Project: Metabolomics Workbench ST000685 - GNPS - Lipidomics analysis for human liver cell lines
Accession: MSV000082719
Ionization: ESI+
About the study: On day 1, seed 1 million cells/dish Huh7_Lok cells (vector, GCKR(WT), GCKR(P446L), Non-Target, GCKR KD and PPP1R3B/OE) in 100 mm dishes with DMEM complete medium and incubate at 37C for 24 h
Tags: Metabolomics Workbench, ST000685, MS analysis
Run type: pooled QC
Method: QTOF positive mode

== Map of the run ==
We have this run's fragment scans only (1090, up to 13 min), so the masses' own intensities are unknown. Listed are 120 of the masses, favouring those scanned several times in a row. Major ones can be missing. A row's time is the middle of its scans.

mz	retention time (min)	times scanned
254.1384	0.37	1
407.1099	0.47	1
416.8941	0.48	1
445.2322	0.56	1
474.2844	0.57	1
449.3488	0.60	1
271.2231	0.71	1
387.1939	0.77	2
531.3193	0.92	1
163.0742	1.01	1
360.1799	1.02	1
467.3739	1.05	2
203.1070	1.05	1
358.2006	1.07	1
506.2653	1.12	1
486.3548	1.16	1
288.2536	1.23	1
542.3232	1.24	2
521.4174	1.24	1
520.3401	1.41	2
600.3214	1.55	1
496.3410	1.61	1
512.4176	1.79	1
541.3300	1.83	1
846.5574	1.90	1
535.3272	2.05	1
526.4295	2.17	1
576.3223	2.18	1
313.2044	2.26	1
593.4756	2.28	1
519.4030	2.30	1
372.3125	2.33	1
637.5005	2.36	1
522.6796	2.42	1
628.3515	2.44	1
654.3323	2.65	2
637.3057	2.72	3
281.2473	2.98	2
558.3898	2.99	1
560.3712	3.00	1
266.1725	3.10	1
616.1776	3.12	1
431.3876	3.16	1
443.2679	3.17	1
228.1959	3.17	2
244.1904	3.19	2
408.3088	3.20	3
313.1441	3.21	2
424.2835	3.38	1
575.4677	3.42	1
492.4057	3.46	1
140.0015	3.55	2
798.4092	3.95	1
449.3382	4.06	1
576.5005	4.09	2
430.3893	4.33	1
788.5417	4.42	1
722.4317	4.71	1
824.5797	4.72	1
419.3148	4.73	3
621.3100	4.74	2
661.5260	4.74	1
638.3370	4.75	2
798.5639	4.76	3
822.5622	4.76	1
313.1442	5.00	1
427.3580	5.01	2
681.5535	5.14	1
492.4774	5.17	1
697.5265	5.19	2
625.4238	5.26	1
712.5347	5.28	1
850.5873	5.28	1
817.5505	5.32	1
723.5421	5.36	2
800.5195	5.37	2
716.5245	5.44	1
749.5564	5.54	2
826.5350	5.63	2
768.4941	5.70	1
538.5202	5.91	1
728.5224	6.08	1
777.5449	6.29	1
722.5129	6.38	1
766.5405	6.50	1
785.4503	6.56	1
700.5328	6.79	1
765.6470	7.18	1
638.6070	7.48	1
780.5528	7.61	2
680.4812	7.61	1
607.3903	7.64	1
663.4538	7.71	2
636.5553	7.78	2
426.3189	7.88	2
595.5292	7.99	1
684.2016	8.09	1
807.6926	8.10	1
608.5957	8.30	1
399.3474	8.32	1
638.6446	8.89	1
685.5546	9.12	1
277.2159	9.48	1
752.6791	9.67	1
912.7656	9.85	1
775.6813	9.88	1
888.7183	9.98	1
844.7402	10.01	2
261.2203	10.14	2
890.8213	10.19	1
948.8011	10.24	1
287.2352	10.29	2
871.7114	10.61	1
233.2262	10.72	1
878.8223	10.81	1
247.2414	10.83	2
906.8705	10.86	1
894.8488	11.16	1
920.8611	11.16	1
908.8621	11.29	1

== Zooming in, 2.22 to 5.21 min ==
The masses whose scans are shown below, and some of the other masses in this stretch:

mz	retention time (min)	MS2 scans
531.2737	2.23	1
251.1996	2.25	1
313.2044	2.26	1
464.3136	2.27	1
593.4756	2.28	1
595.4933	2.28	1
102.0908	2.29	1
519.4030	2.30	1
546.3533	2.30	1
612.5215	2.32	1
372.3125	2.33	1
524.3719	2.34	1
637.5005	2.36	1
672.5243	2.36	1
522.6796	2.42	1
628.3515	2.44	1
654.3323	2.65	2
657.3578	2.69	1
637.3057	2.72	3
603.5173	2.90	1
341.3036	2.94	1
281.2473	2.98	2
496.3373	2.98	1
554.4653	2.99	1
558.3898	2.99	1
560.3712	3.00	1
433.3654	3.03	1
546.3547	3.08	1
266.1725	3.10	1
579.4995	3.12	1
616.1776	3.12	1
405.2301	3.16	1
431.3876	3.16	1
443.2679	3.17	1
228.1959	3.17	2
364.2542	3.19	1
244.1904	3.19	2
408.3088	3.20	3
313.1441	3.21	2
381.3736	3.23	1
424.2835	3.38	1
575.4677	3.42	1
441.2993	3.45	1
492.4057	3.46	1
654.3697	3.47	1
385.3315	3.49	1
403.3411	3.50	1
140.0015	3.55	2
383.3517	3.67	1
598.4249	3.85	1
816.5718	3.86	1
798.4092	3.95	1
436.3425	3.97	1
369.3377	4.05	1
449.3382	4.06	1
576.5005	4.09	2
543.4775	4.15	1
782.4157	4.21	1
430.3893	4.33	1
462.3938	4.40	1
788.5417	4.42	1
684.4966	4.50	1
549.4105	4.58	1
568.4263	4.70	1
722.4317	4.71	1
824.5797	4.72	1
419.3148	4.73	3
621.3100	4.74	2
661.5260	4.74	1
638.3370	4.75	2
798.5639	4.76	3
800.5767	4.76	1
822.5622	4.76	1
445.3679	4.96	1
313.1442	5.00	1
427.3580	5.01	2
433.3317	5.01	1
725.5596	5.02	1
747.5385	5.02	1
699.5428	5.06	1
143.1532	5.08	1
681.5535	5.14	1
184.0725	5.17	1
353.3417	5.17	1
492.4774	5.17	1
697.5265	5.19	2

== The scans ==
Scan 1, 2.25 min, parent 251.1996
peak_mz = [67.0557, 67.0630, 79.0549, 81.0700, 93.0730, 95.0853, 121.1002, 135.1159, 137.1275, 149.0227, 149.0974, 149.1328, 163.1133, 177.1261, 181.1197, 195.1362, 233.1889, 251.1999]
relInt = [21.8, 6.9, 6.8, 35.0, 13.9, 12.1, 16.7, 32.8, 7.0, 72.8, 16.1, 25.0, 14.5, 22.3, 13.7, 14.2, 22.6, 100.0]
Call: Ion formula C16H27O2+; adduct and structure open. Estimated probability 0.97.
Peak assignments: 79.0549 = C6H7+ | 81.0700 = C6H9+ | 95.0853 = C7H11+ | 121.1002 = C9H13+ | 135.1159 = C10H15+ | 149.1328 = C11H17+ | 177.1261 = C12H17O+ | 195.1362 = C12H19O2+ | 233.1889 = C16H25O+ | 251.1999 = C16H27O2+ (precursor)

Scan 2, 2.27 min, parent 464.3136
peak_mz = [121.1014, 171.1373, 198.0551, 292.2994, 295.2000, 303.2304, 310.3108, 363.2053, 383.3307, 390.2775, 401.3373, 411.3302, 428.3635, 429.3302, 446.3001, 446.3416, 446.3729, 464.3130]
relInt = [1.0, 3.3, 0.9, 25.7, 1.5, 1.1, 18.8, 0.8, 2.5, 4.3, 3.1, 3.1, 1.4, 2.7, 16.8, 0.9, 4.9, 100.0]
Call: Likely the lipid LPE O-18:2 (C23H46NO6P, [M+H]+). Estimated probability 0.84.
Peak assignments: 171.1373 = C10H19O2+ | 292.2994 = C20H38N+ | 303.2304 = C20H31O2+ | 310.3108 = C20H40NO+ | 390.2775 = C20H41NO4P+ | 446.3001 = C23H45NO5P+ | 464.3130 = C23H47NO6P+ (precursor)

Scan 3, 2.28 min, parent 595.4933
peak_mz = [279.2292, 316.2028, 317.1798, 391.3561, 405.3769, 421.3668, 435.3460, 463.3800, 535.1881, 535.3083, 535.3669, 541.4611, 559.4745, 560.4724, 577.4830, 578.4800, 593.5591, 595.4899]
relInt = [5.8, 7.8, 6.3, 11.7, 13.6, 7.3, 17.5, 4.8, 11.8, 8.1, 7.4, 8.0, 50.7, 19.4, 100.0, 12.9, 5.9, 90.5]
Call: Ion formula probably C36H67O6+. This ion alone may not settle the call. Estimated probability 0.90.
Peak assignments: 279.2292 = C18H31O2+ | 391.3561 = C26H47O2+ | 421.3668 = C27H49O3+ | 435.3460 = C27H47O4+ | 463.3800 = C29H51O4+ | 541.4611 = C36H61O3+ | 577.4830 = C36H65O5+ | 595.4899 = C36H67O6+ (precursor)

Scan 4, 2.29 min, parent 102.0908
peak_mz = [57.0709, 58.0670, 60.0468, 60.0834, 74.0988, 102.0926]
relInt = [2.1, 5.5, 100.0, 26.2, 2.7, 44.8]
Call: Ion formula probably C5H12NO+. Much of the strong signal is not assigned to this ion.

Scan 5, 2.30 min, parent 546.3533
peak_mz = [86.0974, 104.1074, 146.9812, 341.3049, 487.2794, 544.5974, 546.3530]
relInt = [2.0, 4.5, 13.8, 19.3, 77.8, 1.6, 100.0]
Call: [M+Na]+ of LPC 18:0, C26H54NO7P; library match, given at the level the spectrum supports. (lysophosphatidylcholine).
Peak assignments: 104.1074 = C5H14NO+ | 146.9812 = C2H5NaO4P+ | 341.3049 = C21H41O3+ | 487.2794 = C23H45NaO7P+ | 546.3530 = C26H54NNaO7P+ (precursor)

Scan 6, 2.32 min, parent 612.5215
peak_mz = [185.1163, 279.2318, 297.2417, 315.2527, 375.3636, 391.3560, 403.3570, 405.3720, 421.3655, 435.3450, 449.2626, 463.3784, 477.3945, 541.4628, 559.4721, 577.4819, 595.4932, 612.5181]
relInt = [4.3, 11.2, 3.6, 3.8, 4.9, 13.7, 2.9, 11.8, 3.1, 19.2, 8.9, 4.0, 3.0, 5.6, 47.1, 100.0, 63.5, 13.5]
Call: Ion C36H70NO6+, likely [M+NH4]+ of C36H66O6; structure open. Estimated probability 0.86.
Peak assignments: 185.1163 = C10H17O3+ | 279.2318 = C18H31O2+ | 375.3636 = C26H47O+ | 391.3560 = C26H47O2+ | 405.3720 = C27H49O2+ | 541.4628 = C36H61O3+ | 559.4721 = C36H63O4+ | 577.4819 = C36H65O5+ | 595.4932 = C36H67O6+ | 612.5181 = C36H70NO6+ (precursor)

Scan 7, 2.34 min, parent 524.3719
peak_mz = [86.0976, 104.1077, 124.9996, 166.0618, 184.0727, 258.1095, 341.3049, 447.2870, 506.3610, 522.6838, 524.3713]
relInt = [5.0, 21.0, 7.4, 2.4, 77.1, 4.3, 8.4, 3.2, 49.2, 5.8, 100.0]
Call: Comes out with scan 5, and the two masses fit one molecule, C26H54NO7P, as [M+Na]+ there and [M+H]+ here. [M+H]+ of LPC 18:0, C26H54NO7P (rule-based lipid annotation).
Peak assignments: 104.1077 = C5H14NO+ | 124.9996 = C2H6O4P+ | 184.0727 = C5H15NO4P+ | 258.1095 = C8H21NO6P+ | 341.3049 = C21H41O3+ | 447.2870 = C23H44O6P+ | 506.3610 = C26H53NO6P+ | 524.3713 = C26H55NO7P+ (precursor)

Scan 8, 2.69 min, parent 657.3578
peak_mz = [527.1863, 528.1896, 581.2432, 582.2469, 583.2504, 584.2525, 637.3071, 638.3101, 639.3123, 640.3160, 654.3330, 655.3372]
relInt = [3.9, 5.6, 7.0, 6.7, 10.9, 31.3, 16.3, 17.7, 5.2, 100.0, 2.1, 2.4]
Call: Candidate ion formulas, none certain: C44H49O5+, score 0.10.

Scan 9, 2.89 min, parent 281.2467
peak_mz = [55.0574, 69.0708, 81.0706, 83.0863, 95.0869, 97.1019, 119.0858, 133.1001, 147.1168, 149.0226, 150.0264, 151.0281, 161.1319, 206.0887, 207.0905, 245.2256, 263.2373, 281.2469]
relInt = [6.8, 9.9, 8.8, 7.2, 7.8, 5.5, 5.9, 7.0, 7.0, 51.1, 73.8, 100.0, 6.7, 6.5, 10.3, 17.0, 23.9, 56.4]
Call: Ion formula probably C18H33O2+. This ion alone may not settle the call. Much of the strong signal is not assigned to this ion.

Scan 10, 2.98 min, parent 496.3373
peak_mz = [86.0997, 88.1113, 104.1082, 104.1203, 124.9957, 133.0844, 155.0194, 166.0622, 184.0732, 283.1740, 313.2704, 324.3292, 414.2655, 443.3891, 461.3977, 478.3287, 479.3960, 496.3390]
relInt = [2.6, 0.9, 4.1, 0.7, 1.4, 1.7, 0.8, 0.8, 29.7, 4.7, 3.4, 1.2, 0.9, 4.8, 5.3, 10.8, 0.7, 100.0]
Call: Ion formula probably C24H51NO7P+. Estimated probability 0.71. Class: Glycerophospholipids.
Peak assignments: 184.0732 = C5H15NO4P+ | 478.3287 = C24H49NO6P+ | 496.3390 = C24H51NO7P+ (precursor)

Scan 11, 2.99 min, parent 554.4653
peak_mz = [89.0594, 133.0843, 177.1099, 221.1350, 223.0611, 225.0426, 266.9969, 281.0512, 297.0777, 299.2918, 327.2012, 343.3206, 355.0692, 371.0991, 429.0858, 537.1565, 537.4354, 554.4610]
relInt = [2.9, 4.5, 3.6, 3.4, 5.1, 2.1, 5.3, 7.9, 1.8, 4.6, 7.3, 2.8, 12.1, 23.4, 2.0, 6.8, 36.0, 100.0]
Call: Losses from the precursor: NH3 to 537.4354. Small ions: 89.0594 C4H9O2+.

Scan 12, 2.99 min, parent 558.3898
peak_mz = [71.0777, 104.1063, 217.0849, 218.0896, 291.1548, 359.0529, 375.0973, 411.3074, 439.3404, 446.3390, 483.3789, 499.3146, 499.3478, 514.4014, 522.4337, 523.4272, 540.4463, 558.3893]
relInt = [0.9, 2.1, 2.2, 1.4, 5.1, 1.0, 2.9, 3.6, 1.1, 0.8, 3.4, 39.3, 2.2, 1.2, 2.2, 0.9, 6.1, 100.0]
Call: Candidate ion formulas, none certain: C28H58NNaO6P+, score 0.17. Losses from the precursor: C3H9N to 499.3146. Small ions: 104.1063 C5H14NO+.

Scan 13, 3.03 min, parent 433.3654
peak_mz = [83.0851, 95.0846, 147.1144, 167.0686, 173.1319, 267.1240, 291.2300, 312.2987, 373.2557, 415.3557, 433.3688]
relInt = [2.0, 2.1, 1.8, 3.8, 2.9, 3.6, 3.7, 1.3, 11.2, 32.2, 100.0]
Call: Small ions: 173.1319 C13H17+, 95.0846 C7H11+, 83.0851 C6H11+.

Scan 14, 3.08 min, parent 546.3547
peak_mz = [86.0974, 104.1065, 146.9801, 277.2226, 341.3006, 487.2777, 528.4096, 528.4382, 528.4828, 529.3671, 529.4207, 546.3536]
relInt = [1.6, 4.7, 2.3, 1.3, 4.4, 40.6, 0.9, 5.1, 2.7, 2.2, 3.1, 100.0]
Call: Likely the lipid LPC 18:0 (C26H54NO7P, [M+Na]+). Estimated probability 0.79.
Peak assignments: 104.1065 = C5H14NO+ | 487.2777 = C23H45NaO7P+ | 546.3536 = C26H54NNaO7P+ (precursor)

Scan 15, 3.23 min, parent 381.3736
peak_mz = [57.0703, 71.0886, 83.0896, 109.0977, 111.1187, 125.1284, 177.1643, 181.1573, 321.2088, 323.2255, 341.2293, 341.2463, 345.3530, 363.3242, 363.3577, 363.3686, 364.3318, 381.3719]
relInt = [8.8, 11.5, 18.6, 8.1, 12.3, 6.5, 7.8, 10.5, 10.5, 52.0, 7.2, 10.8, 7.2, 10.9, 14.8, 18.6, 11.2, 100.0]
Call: Ion formula probably C25H49O2+.

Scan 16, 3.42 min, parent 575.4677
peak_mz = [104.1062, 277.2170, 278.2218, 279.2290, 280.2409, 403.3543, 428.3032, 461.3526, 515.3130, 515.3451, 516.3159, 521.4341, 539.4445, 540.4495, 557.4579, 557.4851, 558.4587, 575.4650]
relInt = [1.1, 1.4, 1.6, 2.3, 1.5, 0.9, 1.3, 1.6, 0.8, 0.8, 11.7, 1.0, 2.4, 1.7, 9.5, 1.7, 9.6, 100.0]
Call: Ion formula probably C36H63O5+.

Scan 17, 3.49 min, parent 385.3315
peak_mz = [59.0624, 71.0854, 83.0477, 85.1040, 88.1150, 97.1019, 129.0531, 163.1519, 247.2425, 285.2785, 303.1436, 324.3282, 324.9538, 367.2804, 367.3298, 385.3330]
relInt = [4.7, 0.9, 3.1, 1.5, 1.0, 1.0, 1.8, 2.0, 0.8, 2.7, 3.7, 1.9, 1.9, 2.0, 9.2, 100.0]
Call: Ion formula C23H45O4+; adduct and structure open. This ion alone may not settle the call.

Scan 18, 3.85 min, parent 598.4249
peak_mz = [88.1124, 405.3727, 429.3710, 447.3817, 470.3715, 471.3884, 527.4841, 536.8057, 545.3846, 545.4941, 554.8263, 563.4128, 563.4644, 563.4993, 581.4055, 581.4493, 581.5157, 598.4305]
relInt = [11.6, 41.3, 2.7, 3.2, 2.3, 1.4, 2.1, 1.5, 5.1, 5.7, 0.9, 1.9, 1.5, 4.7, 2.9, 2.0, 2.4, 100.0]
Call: Candidate ion formulas, none certain: C33H61NO6P+, score 0.30. Small ions: 88.1124 C5H14N+.

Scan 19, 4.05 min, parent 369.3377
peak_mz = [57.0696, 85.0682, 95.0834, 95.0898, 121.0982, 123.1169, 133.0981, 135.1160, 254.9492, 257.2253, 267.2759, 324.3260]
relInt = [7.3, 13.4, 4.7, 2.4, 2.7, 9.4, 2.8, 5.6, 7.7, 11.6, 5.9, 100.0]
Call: Small ions: 135.1160 C10H15+, 123.1169 C9H15+, 57.0696 C4H9+.

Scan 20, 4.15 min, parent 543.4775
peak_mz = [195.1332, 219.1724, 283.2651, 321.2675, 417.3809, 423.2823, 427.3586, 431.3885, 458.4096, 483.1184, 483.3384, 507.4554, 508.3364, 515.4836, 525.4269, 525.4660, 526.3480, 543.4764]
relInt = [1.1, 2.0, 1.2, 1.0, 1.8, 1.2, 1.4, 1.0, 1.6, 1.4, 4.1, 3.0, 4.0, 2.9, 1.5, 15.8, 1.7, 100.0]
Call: Ion formula probably C36H63O3+. Estimated probability 0.66.
Peak assignments: 219.1724 = C15H23O+ | 427.3586 = C29H47O2+ | 431.3885 = C29H51O2+ | 458.4096 = C31H54O2+• | 507.4554 = C36H59O+ | 515.4836 = C35H63O2+ | 525.4660 = C36H61O2+ | 543.4764 = C36H63O3+ (precursor)

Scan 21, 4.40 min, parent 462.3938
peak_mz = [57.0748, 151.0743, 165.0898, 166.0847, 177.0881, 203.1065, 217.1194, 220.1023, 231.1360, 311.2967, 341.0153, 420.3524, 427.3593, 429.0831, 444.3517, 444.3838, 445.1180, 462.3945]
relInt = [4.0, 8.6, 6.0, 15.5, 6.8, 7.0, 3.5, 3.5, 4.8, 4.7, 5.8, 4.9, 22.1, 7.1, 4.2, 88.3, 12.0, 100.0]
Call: Candidate ion formulas, none certain: C29H52NO3+, score 0.95. Top candidate: [M+H]+ of C29H51NO3. If C29H52NO3+: fragments: 444.3838 C29H50NO2+, 231.1360 C15H19O2+, 203.1065 C13H15O2+, 166.0847 C9H12NO2+, 165.0898 C10H13O2+, 151.0743 C9H11O2+.

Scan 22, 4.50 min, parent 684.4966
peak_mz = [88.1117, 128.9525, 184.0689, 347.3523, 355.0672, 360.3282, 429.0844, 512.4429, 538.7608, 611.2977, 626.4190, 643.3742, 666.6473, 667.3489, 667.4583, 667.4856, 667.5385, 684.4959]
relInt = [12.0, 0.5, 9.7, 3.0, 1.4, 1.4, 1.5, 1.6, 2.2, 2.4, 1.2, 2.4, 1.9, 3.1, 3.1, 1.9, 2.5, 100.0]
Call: Ion C38H71NO7P+, likely [M+H]+ of C38H70NO7P; structure open.

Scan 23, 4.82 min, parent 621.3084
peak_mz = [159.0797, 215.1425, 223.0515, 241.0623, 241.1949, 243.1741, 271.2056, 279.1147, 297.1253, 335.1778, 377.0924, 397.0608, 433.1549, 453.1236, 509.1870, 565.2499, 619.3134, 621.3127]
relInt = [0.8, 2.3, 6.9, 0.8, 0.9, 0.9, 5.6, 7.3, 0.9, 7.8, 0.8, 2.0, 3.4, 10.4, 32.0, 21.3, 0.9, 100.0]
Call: Ion C33H51O7P2+, likely [M+H]+ of C33H50O7P2; structure open. Estimated probability 0.95. Class: Benzene and substituted derivatives.
Peak assignments: 215.1425 = C15H19O+ | 223.0515 = C11H12O3P+ | 271.2056 = C19H27O+ | 397.0608 = C17H19O7P2+ | 433.1549 = C19H31O7P2+ | 453.1236 = C21H27O7P2+ | 509.1870 = C25H35O7P2+ | 565.2499 = C29H43O7P2+ | 621.3127 = C33H51O7P2+ (precursor)

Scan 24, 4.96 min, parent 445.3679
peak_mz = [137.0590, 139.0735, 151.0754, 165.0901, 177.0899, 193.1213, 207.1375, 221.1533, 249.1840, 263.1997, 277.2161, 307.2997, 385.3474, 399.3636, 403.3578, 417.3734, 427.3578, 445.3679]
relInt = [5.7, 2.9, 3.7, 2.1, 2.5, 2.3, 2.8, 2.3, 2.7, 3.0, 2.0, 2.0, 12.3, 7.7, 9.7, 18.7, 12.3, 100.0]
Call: Ion formula C29H49O3+; adduct and structure open. Estimated probability 0.97. Class: Prenol lipids.
Peak assignments: 137.0590 = C8H9O2+ | 151.0754 = C9H11O2+ | 165.0901 = C10H13O2+ | 177.0899 = C11H13O2+ | 193.1213 = C12H17O2+ | 207.1375 = C13H19O2+ | 221.1533 = C14H21O2+ | 249.1840 = C16H25O2+ | 263.1997 = C17H27O2+ | 277.2161 = C18H29O2+ | 307.2997 = C21H39O+ | 385.3474 = C27H45O+ | 399.3636 = C28H47O+ | 403.3578 = C27H47O2+ | 417.3734 = C28H49O2+ | 427.3578 = C29H47O2+ | 445.3679 = C29H49O3+ (precursor)

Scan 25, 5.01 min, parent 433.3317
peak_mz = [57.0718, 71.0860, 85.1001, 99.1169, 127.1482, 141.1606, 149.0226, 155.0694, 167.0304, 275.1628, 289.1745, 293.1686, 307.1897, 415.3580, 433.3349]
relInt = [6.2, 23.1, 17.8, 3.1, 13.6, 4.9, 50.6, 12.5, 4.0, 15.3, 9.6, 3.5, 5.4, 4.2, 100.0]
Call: Level 3: C27H44O4 | [M+H]+ | CC(CC(=O)OCC=CCO)C1CCC2C3CCC4CC(O)CCC4(C)C3CCC12C or isomer The spectrum does not separate it from C=CC(C)(C)OC(=O)C(C)C1CCC2C3C(O)CC4CC(O)CCC4(C)C3CCC12C.
Peak assignments: 71.0860 = C5H11+ | 85.1001 = C6H13+ | 99.1169 = C7H15+ | 127.1482 = C9H19+ | 149.0226 = C8H5O3+ | 433.3349 = C27H45O4+ (precursor)

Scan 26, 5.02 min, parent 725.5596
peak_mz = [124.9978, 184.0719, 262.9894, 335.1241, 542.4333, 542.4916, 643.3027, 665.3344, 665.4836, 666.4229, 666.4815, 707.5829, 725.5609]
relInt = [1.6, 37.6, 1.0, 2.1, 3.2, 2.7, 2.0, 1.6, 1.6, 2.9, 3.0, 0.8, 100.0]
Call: Lipid SM 36:4;O2 (C41H77N2O6P, [M+H]+); chains and positions are not fixed. Estimated probability 0.92.
Peak assignments: 124.9978 = C4HN2O3+ | 184.0719 = C5H15NO4P+ | 542.4333 = C31H61NO4P+ | 542.4916 = C36H64NO2+ | 666.4815 = C38H69NO6P+ | 725.5609 = C41H78N2O6P+ (precursor)

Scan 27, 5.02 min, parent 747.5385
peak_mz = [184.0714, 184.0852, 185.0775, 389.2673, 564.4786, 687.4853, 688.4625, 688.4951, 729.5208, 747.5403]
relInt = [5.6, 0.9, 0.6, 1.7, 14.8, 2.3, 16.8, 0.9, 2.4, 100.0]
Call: Comes out with scan 26, and together they fit one molecule, C41H77N2O6P, as [M+H]+ there and [M+Na]+ here. So this ion is probably C41H77N2NaO6P+.
Peak assignments: 564.4786 = C38H62NO2+ | 687.4853 = C38H69N2NaO5P+ | 688.4625 = C38H68NNaO6P+ | 747.5403 = C41H77N2NaO6P+ (precursor)

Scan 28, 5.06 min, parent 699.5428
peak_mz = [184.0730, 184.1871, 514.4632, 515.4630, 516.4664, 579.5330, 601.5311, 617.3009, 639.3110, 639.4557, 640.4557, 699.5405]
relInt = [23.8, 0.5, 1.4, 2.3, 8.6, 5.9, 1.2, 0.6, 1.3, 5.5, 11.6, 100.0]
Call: Fragments are those of a sphingomyelin. Mass fits SM 34:3;O2, C39H75N2O6P, as [M+H]+. Only the total of carbons and double bonds is known.
Peak assignments: 184.0730 = C5H15NO4P+ | 514.4632 = C34H60NO2+ | 699.5405 = C39H76N2O6P+ (precursor)

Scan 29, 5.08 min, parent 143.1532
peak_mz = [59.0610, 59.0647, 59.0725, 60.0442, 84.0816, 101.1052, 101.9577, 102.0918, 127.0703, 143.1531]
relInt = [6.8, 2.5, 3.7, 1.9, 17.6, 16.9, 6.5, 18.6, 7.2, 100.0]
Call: Ion C8H19N2+, likely [M+H]+ of C8H18N2; structure open.

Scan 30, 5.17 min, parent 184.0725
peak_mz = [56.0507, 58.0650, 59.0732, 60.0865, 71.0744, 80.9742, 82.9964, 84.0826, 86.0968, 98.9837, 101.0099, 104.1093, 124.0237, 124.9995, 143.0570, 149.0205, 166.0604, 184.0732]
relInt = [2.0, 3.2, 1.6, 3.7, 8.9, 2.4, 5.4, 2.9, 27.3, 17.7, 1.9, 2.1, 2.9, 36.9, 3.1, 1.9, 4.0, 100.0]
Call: Ion formula probably C5H15NO4P+. This scan alone may not settle the call. Estimated probability 0.74.
Peak assignments: 58.0650 = C3H8N+ | 80.9742 = H2O3P+ | 86.0968 = C5H12N+ | 98.9837 = H4O4P+ | 124.9995 = C2H6O4P+ | 184.0732 = C5H15NO4P+ (precursor)

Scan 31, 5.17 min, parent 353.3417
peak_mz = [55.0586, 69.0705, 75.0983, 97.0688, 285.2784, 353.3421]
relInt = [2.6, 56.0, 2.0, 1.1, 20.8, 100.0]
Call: Ion C23H45O2+, likely [M+H]+ of C23H44O2; structure open. Estimated probability 0.79. Class: Fatty Acyls.
Structure candidates for C23H44O2 [M+H]+, most likely first: 3-methylbut-3-enyl octadecanoate, C=C(C)CCOC(=O)CCCCCCCCCCCCCCCCC (0.21) | something else (0.79)
Peak assignments: 69.0705 = C5H9+ | 285.2784 = C18H37O2+ | 353.3421 = C23H45O2+ (precursor)

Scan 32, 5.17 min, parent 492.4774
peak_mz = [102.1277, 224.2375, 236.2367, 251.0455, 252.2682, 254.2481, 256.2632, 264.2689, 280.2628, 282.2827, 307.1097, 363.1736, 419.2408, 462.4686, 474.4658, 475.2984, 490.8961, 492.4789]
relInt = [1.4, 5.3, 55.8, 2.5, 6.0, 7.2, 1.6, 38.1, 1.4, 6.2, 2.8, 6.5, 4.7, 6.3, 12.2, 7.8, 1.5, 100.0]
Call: Ion formula C32H62NO2+; adduct and structure open. Estimated probability 1.00. Class: Sphingolipids.
Peak assignments: 224.2375 = C15H30N+ | 236.2367 = C16H30N+ | 252.2682 = C17H34N+ | 254.2481 = C16H32NO+ | 264.2689 = C18H34N+ | 462.4686 = C31H60NO+ | 474.4658 = C32H60NO+ | 492.4789 = C32H62NO2+ (precursor)

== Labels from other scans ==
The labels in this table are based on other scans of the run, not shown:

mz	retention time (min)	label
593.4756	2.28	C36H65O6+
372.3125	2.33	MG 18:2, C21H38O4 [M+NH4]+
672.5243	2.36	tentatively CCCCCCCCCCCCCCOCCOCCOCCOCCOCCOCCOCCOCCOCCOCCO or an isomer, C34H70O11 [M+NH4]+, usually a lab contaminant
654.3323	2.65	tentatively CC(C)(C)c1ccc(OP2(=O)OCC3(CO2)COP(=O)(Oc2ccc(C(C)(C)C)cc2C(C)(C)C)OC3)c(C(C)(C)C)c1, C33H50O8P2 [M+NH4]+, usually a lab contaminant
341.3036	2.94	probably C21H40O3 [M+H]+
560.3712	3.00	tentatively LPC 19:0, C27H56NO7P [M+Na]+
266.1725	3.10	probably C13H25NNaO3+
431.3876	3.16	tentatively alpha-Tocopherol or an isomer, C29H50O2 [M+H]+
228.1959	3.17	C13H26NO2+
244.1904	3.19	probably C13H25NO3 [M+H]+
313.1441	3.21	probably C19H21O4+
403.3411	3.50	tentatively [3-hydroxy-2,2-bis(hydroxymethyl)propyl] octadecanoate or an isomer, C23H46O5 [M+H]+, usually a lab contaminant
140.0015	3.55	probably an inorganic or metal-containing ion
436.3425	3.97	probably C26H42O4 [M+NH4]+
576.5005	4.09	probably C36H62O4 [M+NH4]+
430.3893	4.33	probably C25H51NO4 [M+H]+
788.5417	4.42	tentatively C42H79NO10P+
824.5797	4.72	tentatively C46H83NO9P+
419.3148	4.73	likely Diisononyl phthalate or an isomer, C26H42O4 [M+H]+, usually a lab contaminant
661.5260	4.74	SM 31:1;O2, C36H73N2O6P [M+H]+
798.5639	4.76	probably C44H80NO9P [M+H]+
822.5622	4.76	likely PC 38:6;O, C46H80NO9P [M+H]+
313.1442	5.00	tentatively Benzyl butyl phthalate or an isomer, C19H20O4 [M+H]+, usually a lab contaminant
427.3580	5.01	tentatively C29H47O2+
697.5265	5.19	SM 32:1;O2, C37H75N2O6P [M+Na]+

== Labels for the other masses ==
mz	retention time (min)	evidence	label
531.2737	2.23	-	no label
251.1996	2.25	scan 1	C16H27O2+
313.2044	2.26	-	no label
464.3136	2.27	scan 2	likely LPE O-18:2, C23H46NO6P [M+H]+
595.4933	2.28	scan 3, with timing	probably [M+H]+ of the molecule that gives 612.5215 (C36H66O6)
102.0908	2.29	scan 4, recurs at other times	tentatively C5H12NO+ (the spectrum may be mixed) (perhaps background, or a peak's tail)
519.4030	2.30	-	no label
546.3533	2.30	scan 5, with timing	probably [M+Na]+ of the molecule that gives 524.3719 (LPC 18:0)
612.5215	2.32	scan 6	probably C36H66O6 [M+NH4]+
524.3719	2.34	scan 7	LPC 18:0, C26H54NO7P [M+H]+
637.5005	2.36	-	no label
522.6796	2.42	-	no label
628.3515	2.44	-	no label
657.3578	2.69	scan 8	no label
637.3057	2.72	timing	probably [M+H]+ of the molecule that gives 654.3323 (C33H50O8P2), usually a lab contaminant
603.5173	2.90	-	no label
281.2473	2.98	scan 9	tentatively C18H33O2+ (the spectrum may be mixed)
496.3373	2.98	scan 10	tentatively C24H51NO7P+
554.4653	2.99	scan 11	no label
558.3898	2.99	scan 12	no label
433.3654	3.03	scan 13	no label
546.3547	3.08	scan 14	likely LPC 18:0, C26H54NO7P [M+Na]+
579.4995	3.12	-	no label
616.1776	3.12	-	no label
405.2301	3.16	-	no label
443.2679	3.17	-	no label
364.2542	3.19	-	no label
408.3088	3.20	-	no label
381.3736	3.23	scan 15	tentatively C25H49O2+
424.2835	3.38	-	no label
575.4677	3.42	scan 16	tentatively C36H63O5+
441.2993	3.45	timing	probably [M+K]+ of the molecule that gives 403.3411 (C23H46O5), usually a lab contaminant
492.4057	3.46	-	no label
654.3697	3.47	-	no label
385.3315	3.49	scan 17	probably C23H45O4+
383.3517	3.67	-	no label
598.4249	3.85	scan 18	no label
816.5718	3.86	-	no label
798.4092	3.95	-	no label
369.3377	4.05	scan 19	no label
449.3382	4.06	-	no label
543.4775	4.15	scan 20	tentatively C36H63O3+
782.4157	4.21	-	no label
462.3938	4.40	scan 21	no label
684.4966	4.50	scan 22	probably C38H70NO7P [M+H]+
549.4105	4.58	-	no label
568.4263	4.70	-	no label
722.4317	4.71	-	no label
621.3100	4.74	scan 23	probably C33H50O7P2 [M+H]+
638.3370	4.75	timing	probably [M+NH4]+ of the molecule that gives 621.3100 (C33H50O7P2)
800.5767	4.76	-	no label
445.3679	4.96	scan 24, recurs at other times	C29H49O3+ (perhaps background, or a peak's tail)
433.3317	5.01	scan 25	tentatively CC(CC(=O)OCC=CCO)C1CCC2C3CCC4CC(O)CCC4(C)C3CCC12C or an isomer, C27H44O4 [M+H]+
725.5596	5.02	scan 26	SM 36:4;O2, C41H77N2O6P [M+H]+
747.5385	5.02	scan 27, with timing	probably [M+Na]+ of the molecule that gives 725.5596 (SM 36:4;O2)
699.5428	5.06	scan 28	SM 34:3;O2, C39H75N2O6P [M+H]+
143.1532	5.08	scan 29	probably C8H18N2 [M+H]+
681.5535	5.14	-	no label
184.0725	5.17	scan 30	tentatively C5H15NO4P+
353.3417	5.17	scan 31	probably C23H44O2 [M+H]+
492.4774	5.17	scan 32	C32H62NO2+

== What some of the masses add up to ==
- At 2.32 min, 2 masses probably come from one molecule, C36H66O6: 612.5215 [M+NH4]+ and 595.4933 [M+H]+.
- At 2.34 min, 2 masses probably come from one molecule, LPC 18:0 (C26H54NO7P): 524.3719 [M+H]+ and 546.3533 [M+Na]+.
- At 2.65 min, 2 masses probably come from one molecule, tentatively CC(C)(C)c1ccc(OP2(=O)OCC3(CO2)COP(=O)(Oc2ccc(C(C)(C)C)cc2C(C)(C)C)OC3)c(C(C)(C)C)c1 (C33H50O8P2), usually a lab contaminant: 654.3323 [M+NH4]+ and 637.3057 [M+H]+.
- At 3.50 min, 2 masses probably come from one molecule, tentatively [3-hydroxy-2,2-bis(hydroxymethyl)propyl] octadecanoate or an isomer (C23H46O5), usually a lab contaminant: 403.3411 [M+H]+ and 441.2993 [M+K]+.
- At 4.74 min, 2 masses probably come from one molecule, C33H50O7P2: 621.3100 [M+H]+ and 638.3370 [M+NH4]+.
- At 5.02 min, 2 masses probably come from one molecule, SM 36:4;O2 (C41H77N2O6P): 725.5596 [M+H]+ and 747.5385 [M+Na]+.